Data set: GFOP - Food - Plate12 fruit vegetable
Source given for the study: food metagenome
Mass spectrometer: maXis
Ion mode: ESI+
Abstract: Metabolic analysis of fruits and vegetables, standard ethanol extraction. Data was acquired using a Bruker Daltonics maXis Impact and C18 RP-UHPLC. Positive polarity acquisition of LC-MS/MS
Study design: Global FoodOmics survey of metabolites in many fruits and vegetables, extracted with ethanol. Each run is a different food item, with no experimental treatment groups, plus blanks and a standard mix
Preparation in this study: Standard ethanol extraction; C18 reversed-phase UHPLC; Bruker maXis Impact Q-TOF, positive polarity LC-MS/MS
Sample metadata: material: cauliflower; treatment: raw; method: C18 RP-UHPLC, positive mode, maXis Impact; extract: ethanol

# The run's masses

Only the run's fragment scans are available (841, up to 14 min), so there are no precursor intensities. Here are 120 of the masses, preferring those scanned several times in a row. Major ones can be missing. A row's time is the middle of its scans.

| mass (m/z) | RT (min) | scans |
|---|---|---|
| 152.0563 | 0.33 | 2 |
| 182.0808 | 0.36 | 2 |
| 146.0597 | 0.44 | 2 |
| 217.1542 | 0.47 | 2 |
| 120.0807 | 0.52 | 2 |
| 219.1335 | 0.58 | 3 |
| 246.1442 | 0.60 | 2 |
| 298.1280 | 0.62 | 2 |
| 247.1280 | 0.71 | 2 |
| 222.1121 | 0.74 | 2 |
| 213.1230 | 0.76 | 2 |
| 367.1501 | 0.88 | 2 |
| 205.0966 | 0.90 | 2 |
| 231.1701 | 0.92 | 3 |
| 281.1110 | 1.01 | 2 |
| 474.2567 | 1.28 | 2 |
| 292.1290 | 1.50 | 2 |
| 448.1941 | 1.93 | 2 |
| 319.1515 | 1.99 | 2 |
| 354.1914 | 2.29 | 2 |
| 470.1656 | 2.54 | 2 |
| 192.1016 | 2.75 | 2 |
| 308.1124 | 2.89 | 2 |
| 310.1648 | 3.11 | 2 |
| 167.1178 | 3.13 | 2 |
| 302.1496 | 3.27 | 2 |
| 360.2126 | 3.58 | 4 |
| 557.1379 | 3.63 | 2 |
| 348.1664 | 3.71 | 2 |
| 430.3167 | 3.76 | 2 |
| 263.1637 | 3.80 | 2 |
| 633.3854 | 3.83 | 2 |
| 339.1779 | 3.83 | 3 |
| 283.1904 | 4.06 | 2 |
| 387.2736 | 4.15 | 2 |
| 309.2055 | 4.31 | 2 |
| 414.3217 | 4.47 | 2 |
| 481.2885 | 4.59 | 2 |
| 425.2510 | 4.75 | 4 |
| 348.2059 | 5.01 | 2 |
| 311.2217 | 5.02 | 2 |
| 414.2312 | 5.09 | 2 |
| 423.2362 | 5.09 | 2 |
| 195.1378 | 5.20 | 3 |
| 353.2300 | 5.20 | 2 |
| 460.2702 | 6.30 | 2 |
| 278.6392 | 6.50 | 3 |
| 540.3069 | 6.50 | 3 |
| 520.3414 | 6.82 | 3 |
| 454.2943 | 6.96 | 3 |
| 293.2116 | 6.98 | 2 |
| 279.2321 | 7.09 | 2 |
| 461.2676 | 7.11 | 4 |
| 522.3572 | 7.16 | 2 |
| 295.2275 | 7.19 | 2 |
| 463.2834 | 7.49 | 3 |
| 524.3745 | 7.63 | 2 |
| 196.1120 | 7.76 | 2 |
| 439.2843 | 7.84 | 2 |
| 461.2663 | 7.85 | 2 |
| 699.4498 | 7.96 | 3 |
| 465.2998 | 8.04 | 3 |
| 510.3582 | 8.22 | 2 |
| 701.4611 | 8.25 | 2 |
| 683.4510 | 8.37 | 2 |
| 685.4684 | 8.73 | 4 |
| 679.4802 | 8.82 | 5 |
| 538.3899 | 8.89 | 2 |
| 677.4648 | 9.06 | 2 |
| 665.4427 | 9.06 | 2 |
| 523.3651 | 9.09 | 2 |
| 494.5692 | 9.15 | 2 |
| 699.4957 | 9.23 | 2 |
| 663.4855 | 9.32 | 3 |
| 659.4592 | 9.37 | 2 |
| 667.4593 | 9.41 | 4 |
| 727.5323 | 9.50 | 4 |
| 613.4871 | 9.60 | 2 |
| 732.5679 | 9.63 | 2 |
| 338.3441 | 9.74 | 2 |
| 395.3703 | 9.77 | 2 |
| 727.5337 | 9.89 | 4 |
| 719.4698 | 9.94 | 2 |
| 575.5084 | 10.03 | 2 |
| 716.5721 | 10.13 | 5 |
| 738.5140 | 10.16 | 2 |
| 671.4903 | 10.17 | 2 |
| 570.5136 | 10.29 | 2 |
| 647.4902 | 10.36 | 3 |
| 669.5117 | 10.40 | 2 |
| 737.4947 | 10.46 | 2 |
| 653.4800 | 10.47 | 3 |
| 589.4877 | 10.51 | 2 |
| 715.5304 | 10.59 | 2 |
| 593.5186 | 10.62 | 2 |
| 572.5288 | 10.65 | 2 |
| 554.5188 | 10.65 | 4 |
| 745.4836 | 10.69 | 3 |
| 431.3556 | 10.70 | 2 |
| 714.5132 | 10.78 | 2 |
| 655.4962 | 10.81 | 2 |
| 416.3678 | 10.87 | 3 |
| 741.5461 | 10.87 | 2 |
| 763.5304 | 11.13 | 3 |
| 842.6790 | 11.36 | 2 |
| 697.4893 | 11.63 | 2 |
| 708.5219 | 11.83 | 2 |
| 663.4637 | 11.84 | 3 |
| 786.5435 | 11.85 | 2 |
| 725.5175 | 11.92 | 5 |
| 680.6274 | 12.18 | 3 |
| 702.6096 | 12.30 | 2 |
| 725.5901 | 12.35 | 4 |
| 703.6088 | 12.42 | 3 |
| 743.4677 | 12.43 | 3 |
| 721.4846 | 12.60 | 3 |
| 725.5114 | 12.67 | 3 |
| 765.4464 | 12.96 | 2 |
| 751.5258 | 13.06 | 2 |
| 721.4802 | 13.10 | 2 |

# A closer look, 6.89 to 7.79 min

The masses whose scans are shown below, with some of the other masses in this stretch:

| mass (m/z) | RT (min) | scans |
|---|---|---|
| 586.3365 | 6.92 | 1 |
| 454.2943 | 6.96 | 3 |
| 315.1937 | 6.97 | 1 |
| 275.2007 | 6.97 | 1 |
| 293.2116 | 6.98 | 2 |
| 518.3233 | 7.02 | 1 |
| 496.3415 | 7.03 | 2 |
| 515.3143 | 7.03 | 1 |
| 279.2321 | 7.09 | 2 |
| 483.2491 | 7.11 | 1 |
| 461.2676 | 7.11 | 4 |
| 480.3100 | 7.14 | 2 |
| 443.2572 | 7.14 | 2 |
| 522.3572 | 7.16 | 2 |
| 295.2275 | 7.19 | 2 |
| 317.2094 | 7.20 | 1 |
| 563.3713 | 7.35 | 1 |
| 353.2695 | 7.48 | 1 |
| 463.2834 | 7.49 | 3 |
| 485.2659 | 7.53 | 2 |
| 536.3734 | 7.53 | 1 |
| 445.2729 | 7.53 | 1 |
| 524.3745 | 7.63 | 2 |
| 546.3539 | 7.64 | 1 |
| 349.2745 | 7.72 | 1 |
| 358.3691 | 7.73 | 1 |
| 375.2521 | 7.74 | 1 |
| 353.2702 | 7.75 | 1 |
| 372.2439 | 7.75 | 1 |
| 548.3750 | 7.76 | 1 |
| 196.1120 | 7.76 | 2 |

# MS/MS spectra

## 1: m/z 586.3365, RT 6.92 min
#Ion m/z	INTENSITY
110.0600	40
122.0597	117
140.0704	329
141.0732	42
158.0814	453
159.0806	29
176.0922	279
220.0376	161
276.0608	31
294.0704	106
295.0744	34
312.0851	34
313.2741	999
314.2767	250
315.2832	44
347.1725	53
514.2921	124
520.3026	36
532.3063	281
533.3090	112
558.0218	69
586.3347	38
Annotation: C26H53NO11P+; most likely C26H52NO11P as [M+H]+. No structure assigned. Likely class: Glycerophospholipids.
Annotated peaks: 110.0600: C6H8NO+ | 122.0597: C7H8NO+ | 140.0704: C7H10NO2+ | 158.0814: C7H12NO3+ | 176.0922: C7H14NO4+ | 220.0376: C7H11NO5P+ | 313.2741: C19H37O3+ | 347.1725: C16H27O8+ | 514.2921: C26H45NO7P+ | 532.3063: C26H47NO8P+ loss of 3 H2O | 586.3347: precursor

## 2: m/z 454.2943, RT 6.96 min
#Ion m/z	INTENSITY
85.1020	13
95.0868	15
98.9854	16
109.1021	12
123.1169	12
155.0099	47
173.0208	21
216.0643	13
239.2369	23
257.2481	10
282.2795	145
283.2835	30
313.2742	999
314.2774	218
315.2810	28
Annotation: Level 3: LPE 16:0 | C21H44NO7P | [M+H]+.
Annotated peaks: 155.0099: C3H8O5P+ | 282.2795: C18H36NO+ | 313.2742: C19H37O3+

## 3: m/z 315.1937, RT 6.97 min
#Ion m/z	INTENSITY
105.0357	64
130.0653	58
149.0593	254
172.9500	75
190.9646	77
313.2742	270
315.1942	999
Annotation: Ion formula C18H28NaO3+; adduct and structure open. Another ion of the same compound would help confirm this.

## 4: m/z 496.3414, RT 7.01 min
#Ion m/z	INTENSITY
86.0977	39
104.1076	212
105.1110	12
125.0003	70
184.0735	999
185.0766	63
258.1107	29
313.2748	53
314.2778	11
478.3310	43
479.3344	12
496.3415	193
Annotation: [M+H]+ of LPC 16:0, C24H50NO7P (rule-based lipid annotation). Branching and the place of the chain on the backbone are not determined.
Annotated peaks: 104.1076: C5H14NO+ | 125.0003: C2H6O4P+ | 184.0735: C5H15NO4P+ | 313.2748: C19H37O3+ | 478.3310: C24H49NO6P+ loss of H2O | 496.3415: precursor

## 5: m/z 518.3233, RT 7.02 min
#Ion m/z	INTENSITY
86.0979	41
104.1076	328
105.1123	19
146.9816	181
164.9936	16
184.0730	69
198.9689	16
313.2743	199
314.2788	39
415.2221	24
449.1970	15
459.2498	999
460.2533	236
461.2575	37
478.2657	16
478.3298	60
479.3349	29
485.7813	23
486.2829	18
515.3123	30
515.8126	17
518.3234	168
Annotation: Elutes with scan 4, and the two masses fit one molecule, C24H50NO7P, as [M+H]+ there and [M+Na]+ here. Level 3: C24H50NO7P | [M+Na]+ | LPC 16:0 or isomer. The spectrum gives chain length, not branching or attachment site. Compound class: lysophosphatidylcholine.
Annotated peaks: 104.1076: C5H14NO+ | 146.9816: C2H5NaO4P+ | 313.2743: C19H37O3+ | 415.2221: C19H37NaO6P+ | 459.2498: C21H41NaO7P+ loss of C3H9N

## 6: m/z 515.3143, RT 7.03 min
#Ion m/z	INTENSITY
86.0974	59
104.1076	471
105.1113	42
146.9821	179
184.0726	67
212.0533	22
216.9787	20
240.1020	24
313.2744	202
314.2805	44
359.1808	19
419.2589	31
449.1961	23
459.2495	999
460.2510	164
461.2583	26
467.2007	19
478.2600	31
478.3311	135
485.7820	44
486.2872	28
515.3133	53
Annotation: Precursor loses C4H8 to 459.2495. Small ions: 104.1076 C5H14NO+, 86.0974 C5H12N+.

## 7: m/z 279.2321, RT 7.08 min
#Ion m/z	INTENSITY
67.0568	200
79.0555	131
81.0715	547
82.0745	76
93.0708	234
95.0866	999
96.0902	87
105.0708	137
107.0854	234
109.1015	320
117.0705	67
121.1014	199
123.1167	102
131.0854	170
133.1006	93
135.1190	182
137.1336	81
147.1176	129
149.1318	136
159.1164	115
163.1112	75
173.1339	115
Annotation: Probably FA 18:3, C18H30O2, as [M+H]+.
Annotated peaks: 79.0555: C6H7+ | 93.0708: C7H9+ | 95.0866: C7H11+ | 105.0708: C8H9+ | 107.0854: C8H11+ | 109.1015: C8H13+ | 117.0705: C9H9+ | 121.1014: C9H13+ | 123.1167: C9H15+ | 131.0854: C10H11+ | 133.1006: C10H13+ | 137.1336: C10H17+ | 147.1176: C11H15+ | 149.1318: C11H17+ | 163.1112: C11H15O+

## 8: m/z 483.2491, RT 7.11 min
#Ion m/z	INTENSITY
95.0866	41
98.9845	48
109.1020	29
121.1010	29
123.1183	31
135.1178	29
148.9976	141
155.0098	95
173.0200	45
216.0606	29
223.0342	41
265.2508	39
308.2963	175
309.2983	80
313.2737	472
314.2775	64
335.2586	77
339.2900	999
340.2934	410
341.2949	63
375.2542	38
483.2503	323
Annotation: [M+Na]+ of C23H41O7P; a weak lead is CCC=CCC=CCC=CCCCCCCCC(=O)OCC(O)COP(=O)(O)OCC or something close to it. Likely class: Glycerophospholipids. Another ion of the same compound would help confirm this.
Annotated peaks: 95.0866: C7H11+ | 148.9976: C2H7NaO4P+ | 223.0342: C5H13NaO6P+ | 313.2737: C19H37O3+ | 483.2503: precursor

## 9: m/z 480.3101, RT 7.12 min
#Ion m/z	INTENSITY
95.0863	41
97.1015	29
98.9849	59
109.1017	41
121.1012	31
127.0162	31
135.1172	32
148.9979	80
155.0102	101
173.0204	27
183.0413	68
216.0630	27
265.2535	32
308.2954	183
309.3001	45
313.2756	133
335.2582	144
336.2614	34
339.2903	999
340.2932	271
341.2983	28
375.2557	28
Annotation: [M+H]+ of LPE 18:1, C23H46NO7P (rule-based lipid annotation).
Annotated peaks: 95.0863: C7H11+ | 98.9849: H4O4P+ | 109.1017: C8H13+ | 155.0102: C3H8O5P+ | 183.0413: C5H12O5P+ | 308.2954: C20H38NO+ | 313.2756: C19H37O3+ | 335.2582: C21H35O3+ | 339.2903: C21H39O3+

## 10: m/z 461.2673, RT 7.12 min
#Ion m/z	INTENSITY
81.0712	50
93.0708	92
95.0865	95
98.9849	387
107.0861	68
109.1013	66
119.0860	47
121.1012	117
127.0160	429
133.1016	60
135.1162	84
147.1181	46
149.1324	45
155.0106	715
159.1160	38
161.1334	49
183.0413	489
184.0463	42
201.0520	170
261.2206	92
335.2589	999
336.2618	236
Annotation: Elutes with scan 8, and the two masses fit one molecule, C23H41O7P, as [M+Na]+ there and [M+H]+ here. [M+H]+ of C23H41O7P; a weak lead is CCC=CCC=CCC=CCCCCCCCC(=O)OCC(O)COP(=O)(O)OCC or something close to it. Likely class: Glycerophospholipids.
Possible structures for C23H41O7P [M+H]+ (probability): CCC=CCC=CCC=CCCCCCCCC(=O)OCC(O)COP(=O)(O)OCC 43% | CCC=CCC=CCC=CCCCCCCCC(=O)OC(CO)COP(=O)(O)OCC (in silico) 4% | other 53%
Annotated peaks: 81.0712: C6H9+ | 93.0708: C7H9+ | 95.0865: C7H11+ | 98.9849: H4O4P+ | 107.0861: C8H11+ | 109.1013: C8H13+ | 119.0860: C9H11+ | 121.1012: C9H13+ | 127.0160: C2H8O4P+ | 133.1016: C10H13+ | 135.1162: C10H15+ | 147.1181: C11H15+ | 149.1324: C11H17+ | 155.0106: C3H8O5P+ | 161.1334: C12H17+ | 183.0413: C5H12O5P+ | 201.0520: C5H14O6P+ | 261.2206: C18H29O+ | 335.2589: C21H35O3+

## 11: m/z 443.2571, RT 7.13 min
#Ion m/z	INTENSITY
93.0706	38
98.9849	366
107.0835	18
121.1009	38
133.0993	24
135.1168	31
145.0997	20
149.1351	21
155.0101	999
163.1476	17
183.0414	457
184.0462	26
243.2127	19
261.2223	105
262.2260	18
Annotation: Ion formula C23H40O6P+; adduct and structure open. Another ion of the same compound would help confirm this.
Annotated peaks: 98.9849: H4O4P+ | 155.0101: C3H8O5P+ | 183.0414: C5H12O5P+ | 261.2223: C18H29O+

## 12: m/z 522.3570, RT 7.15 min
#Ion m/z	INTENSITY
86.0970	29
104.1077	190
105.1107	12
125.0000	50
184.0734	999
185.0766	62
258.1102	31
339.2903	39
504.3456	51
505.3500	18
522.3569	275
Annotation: Fragments are those of a lysophosphatidylcholine. Mass fits LPC 18:1, C26H52NO7P, as [M+H]+. Double-bond position and branching are not determined.
Annotated peaks: 104.1077: C5H14NO+ | 125.0000: C2H6O4P+ | 184.0734: C5H15NO4P+ | 504.3456: C26H51NO6P+ loss of H2O | 522.3569: precursor

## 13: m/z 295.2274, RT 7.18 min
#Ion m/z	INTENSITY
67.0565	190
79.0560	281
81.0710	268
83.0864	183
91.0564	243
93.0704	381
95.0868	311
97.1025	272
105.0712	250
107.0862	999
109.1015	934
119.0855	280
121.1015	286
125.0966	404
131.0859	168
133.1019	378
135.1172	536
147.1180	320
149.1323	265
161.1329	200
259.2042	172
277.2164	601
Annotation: Ion formula C18H31O3+; adduct and structure open.
Annotated peaks: 81.0710: C6H9+ | 83.0864: C6H11+ | 93.0704: C7H9+ | 95.0868: C7H11+ | 97.1025: C7H13+ | 105.0712: C8H9+ | 107.0862: C8H11+ | 109.1015: C8H13+ | 119.0855: C9H11+ | 121.1015: C9H13+ | 125.0966: C8H13O+ | 131.0859: C10H11+ | 133.1019: C10H13+ | 135.1172: C10H15+ | 147.1180: C11H15+ | 149.1323: C11H17+ | 161.1329: C12H17+ | 259.2042: C18H27O+ loss of 2 H2O | 277.2164: C18H29O2+ loss of H2O

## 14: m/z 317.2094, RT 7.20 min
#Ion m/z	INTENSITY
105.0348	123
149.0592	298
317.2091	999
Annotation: Ion formula C18H30NaO3+; adduct and structure open. Another ion of the same compound would help confirm this.
Annotated peaks: 105.0348: C7H5O+ | 149.0592: C9H9O2+ | 317.2091: precursor

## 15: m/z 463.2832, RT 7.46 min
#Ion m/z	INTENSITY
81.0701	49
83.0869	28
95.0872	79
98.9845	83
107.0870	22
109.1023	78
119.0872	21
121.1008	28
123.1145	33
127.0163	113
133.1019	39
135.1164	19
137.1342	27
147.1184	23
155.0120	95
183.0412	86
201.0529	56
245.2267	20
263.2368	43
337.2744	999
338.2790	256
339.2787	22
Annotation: [M+H]+ of C23H43O7P; a weak lead is CCCCCC=CCC=CCCCCCCCC(=O)OCC(O)COP(=O)(O)OCC or something close to it. Likely class: Glycerophospholipids.
Possible structures for C23H43O7P [M+H]+ (probability): CCCCCC=CCC=CCCCCCCCC(=O)OCC(O)COP(=O)(O)OCC 41% | CCCCCC=CCC=CCCCCCCCC(=O)OC(CO)COP(=O)(O)OCC (in silico) 5% | other 54%
Annotated peaks: 81.0701: C6H9+ | 98.9845: H4O4P+ | 109.1023: C8H13+ | 127.0163: C2H8O4P+ | 183.0412: C5H12O5P+ | 201.0529: C5H14O6P+ | 263.2368: C18H31O+ | 337.2744: C21H37O3+

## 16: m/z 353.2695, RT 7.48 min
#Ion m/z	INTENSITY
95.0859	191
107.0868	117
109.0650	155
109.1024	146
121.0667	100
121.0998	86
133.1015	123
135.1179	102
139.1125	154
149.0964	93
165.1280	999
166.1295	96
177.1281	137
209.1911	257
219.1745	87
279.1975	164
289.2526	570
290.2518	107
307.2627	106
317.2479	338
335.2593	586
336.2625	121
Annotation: C21H37O4+; most likely C21H36O4 as [M+H]+. No structure assigned.
Annotated peaks: 95.0859: C7H11+ | 107.0868: C8H11+ | 109.0650: C7H9O+ | 109.1024: C8H13+ | 133.1015: C10H13+ | 135.1179: C10H15+ | 139.1125: C9H15O+ | 149.0964: C10H13O+ | 165.1280: C11H17O+ | 177.1281: C12H17O+ | 209.1911: C14H25O+ | 219.1745: C15H23O+ | 279.1975: C17H27O3+ loss of C4H10O | 289.2526: C20H33O+ loss of CH2O2 + H2O | 307.2627: C20H35O2+ loss of CH2O2 | 317.2479: C21H33O2+ loss of 2 H2O | 335.2593: C21H35O3+ loss of H2O

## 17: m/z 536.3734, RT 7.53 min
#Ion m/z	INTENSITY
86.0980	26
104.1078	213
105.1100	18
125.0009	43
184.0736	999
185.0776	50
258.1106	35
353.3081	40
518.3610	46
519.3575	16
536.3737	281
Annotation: [M+H]+ of LPC 19:1, C27H54NO7P (rule-based lipid annotation).
Annotated peaks: 104.1078: C5H14NO+ | 125.0009: C2H6O4P+ | 184.0736: C5H15NO4P+ | 518.3610: C27H53NO6P+ loss of H2O | 536.3737: precursor

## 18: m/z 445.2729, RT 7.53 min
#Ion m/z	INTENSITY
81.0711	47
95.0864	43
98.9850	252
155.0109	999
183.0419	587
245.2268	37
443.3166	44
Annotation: Appears at about the same time as scan 15, and together they fit one molecule, C23H43O7P, as [M+H]+ there and [M+H-H2O]+ here. The ion is then C23H42O6P+.
Annotated peaks: 81.0711: C6H9+ | 95.0864: C7H11+ | 98.9850: H4O4P+ | 155.0109: C3H8O5P+ | 183.0419: C5H12O5P+

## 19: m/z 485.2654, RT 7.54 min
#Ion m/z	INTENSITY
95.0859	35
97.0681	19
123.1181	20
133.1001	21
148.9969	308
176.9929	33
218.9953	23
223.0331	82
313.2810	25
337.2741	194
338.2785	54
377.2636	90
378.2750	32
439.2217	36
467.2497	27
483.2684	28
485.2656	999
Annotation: Elutes with scan 15, and the two masses fit one molecule, C23H43O7P, as [M+H]+ there and [M+Na]+ here. [M+Na]+ of C23H43O7P; a weak lead is CCCCCC=CCC=CCCCCCCCC(=O)OCC(O)COP(=O)(O)OCC or something close to it. Likely class: Glycerophospholipids.
Annotated peaks: 95.0859: C7H11+ | 123.1181: C9H15+ | 148.9969: C2H7NaO4P+ | 176.9929: C3H7NaO5P+ | 223.0331: C5H13NaO6P+ | 377.2636: C21H38NaO4+ | 439.2217: C21H37NaO6P+ loss of C2H6O | 485.2656: precursor

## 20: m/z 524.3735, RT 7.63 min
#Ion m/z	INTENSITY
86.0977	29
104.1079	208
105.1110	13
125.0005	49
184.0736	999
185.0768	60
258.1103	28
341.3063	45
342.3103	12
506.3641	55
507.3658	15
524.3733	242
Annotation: [M+H]+ of LPC 18:0, C26H54NO7P (rule-based lipid annotation).
Annotated peaks: 104.1079: C5H14NO+ | 125.0005: C2H6O4P+ | 184.0736: C5H15NO4P+ | 341.3063: C21H41O3+ | 506.3641: C26H53NO6P+ loss of H2O | 524.3733: precursor

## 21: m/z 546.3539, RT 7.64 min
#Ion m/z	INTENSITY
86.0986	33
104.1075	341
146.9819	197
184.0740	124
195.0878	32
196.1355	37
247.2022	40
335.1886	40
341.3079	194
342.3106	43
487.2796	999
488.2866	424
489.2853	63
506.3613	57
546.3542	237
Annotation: Elutes with scan 20, and the two masses fit one molecule, C26H54NO7P, as [M+H]+ there and [M+Na]+ here. C26H54NO7P, seen as [M+Na]+: LPC 18:0. Branching and the place of the chain on the backbone are not determined. (lysophosphatidylcholine).
Annotated peaks: 104.1075: C5H14NO+ | 146.9819: C2H5NaO4P+ | 487.2796: C23H45NaO7P+ loss of C3H9N | 546.3542: precursor

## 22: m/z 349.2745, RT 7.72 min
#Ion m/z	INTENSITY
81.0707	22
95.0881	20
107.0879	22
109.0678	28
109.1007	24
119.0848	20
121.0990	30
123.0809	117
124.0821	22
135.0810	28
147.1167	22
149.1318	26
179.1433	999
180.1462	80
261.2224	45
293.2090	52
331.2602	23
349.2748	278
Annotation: Ion formula C22H37O3+; adduct and structure open.
Annotated peaks: 123.0809: C8H11O+ | 179.1433: C12H19O+ | 261.2224: C18H29O+ loss of C4H8O2 | 293.2090: C18H29O3+ loss of C4H8 | 349.2748: precursor

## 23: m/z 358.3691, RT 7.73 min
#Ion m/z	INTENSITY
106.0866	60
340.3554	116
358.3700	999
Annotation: Ion formula C22H48NO2+; adduct and structure open.
Annotated peaks: 106.0866: C4H12NO2+ | 340.3554: C22H46NO+ loss of H2O | 358.3700: precursor

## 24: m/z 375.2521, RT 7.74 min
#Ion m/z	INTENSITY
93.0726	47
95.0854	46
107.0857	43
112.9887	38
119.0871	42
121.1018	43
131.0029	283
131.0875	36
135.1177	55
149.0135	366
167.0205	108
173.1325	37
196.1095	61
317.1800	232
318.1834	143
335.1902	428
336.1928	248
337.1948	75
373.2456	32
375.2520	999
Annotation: Ion formula C21H36NaO4+; adduct and structure open. Another ion of the same compound would help confirm this. Some main peaks are unassigned, so the spectrum may be mixed.

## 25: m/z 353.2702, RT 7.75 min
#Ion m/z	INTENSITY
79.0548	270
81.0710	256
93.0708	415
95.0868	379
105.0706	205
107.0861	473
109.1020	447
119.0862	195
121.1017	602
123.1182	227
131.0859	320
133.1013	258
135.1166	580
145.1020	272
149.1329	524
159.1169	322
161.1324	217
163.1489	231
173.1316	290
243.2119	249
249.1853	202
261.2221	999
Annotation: Tentatively the lipid MG 18:3 (C21H36O4, [M+H]+).
Annotated peaks: 79.0548: C6H7+ | 81.0710: C6H9+ | 93.0708: C7H9+ | 95.0868: C7H11+ | 105.0706: C8H9+ | 107.0861: C8H11+ | 109.1020: C8H13+ | 119.0862: C9H11+ | 121.1017: C9H13+ | 123.1182: C9H15+ | 131.0859: C10H11+ | 133.1013: C10H13+ | 135.1166: C10H15+ | 145.1020: C11H13+ | 149.1329: C11H17+ | 159.1169: C12H15+ | 161.1324: C12H17+ | 163.1489: C12H19+ | 173.1316: C13H17+ | 243.2119: C18H27+ | 249.1853: C16H25O2+ | 261.2221: C18H29O+ loss of C3H8O3

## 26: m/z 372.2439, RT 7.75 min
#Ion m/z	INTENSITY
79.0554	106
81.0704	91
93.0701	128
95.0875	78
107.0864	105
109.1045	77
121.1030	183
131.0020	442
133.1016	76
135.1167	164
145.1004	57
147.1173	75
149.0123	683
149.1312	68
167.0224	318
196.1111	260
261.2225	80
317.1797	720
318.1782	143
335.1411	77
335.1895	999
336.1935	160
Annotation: Small ions: 147.1173 C11H15+, 135.1167 C10H15+, 133.1016 C10H13+, 107.0864 C8H11+, 93.0701 C7H9+, 81.0704 C6H9+, 79.0554 C6H7+.

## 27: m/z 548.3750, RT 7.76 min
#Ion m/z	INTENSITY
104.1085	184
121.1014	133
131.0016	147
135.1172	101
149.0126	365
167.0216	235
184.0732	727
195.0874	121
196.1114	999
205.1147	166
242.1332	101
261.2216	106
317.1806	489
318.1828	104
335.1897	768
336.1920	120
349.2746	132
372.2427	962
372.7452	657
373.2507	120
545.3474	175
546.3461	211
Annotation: Small ions: 135.1172 C10H15+, 121.1014 C9H13+, 104.1085 C5H14NO+.

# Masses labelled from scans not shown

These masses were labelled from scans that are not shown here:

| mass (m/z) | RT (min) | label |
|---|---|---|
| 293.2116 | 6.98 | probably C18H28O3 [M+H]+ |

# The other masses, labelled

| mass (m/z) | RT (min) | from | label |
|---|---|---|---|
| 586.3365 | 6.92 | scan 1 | probably C26H52NO11P [M+H]+ |
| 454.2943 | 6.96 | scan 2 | LPE 16:0, C21H44NO7P [M+H]+ |
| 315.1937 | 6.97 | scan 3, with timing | probably [M+Na]+ of the molecule that gives 293.2116 (C18H28O3) |
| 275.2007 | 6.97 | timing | probably [M+H-H2O]+ of the molecule that gives 293.2116 (C18H28O3) |
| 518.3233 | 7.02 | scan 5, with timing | probably [M+Na]+ of the molecule that gives 496.3415 (LPC 16:0) |
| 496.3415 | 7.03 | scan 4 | LPC 16:0, C24H50NO7P [M+H]+ |
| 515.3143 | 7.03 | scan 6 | no label |
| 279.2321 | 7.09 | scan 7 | likely FA 18:3, C18H30O2 [M+H]+ |
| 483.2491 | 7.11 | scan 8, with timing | probably [M+Na]+ of the molecule that gives 461.2676 (tentatively CCC=CCC=CCC=CCCCCCCCC(=O)OCC(O)COP(=O)(O)OCC or an isomer) |
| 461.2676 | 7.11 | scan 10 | tentatively CCC=CCC=CCC=CCCCCCCCC(=O)OCC(O)COP(=O)(O)OCC or an isomer, C23H41O7P [M+H]+ |
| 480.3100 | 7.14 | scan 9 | LPE 18:1, C23H46NO7P [M+H]+ |
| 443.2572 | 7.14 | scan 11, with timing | probably [M+H-H2O]+ of the molecule that gives 461.2676 (tentatively CCC=CCC=CCC=CCCCCCCCC(=O)OCC(O)COP(=O)(O)OCC or an isomer) |
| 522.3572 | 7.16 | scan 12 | LPC 18:1, C26H52NO7P [M+H]+ |
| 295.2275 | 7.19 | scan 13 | C18H31O3+ |
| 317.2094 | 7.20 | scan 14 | probably C18H30NaO3+ |
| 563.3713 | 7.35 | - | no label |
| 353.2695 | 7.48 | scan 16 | probably C21H36O4 [M+H]+ |
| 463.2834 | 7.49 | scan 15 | tentatively CCCCCC=CCC=CCCCCCCCC(=O)OCC(O)COP(=O)(O)OCC or an isomer, C23H43O7P [M+H]+ |
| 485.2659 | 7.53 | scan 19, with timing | probably [M+Na]+ of the molecule that gives 463.2834 (tentatively CCCCCC=CCC=CCCCCCCCC(=O)OCC(O)COP(=O)(O)OCC or an isomer) |
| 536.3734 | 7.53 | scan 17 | LPC 19:1, C27H54NO7P [M+H]+ |
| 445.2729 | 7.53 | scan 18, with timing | probably [M+H-H2O]+ of the molecule that gives 463.2834 (tentatively CCCCCC=CCC=CCCCCCCCC(=O)OCC(O)COP(=O)(O)OCC or an isomer) |
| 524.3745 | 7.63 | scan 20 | LPC 18:0, C26H54NO7P [M+H]+ |
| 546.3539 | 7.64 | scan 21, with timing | probably [M+Na]+ of the molecule that gives 524.3745 (LPC 18:0) |
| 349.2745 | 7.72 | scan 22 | C22H37O3+ |
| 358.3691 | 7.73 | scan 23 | C22H48NO2+ |
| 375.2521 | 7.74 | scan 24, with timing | probably [M+Na]+ of the molecule that gives 353.2702 (tentatively MG 18:3) |
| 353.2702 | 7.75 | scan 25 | tentatively MG 18:3, C21H36O4 [M+H]+ |
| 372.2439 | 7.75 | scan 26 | no label |
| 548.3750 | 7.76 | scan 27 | no label |
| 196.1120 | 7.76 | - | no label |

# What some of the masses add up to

- At 6.98 min, 3 masses probably come from one molecule, C18H28O3: 293.2116 [M+H]+, 315.1937 [M+Na]+ and 275.2007 [M+H-H2O]+.
- At 7.03 min, 2 masses probably come from one molecule, LPC 16:0 (C24H50NO7P): 496.3415 [M+H]+ and 518.3233 [M+Na]+.
- At 7.11 min, 3 masses probably come from one molecule, tentatively CCC=CCC=CCC=CCCCCCCCC(=O)OCC(O)COP(=O)(O)OCC or an isomer (C23H41O7P): 461.2676 [M+H]+, 483.2491 [M+Na]+ and 443.2572 [M+H-H2O]+.
- At 7.49 min, 3 masses probably come from one molecule, tentatively CCCCCC=CCC=CCCCCCCCC(=O)OCC(O)COP(=O)(O)OCC or an isomer (C23H43O7P): 463.2834 [M+H]+, 485.2659 [M+Na]+ and 445.2729 [M+H-H2O]+.
- At 7.63 min, 2 masses probably come from one molecule, LPC 18:0 (C26H54NO7P): 524.3745 [M+H]+ and 546.3539 [M+Na]+.
- At 7.75 min, 2 masses probably come from one molecule, tentatively MG 18:3 (C21H36O4): 353.2702 [M+H]+ and 375.2521 [M+Na]+.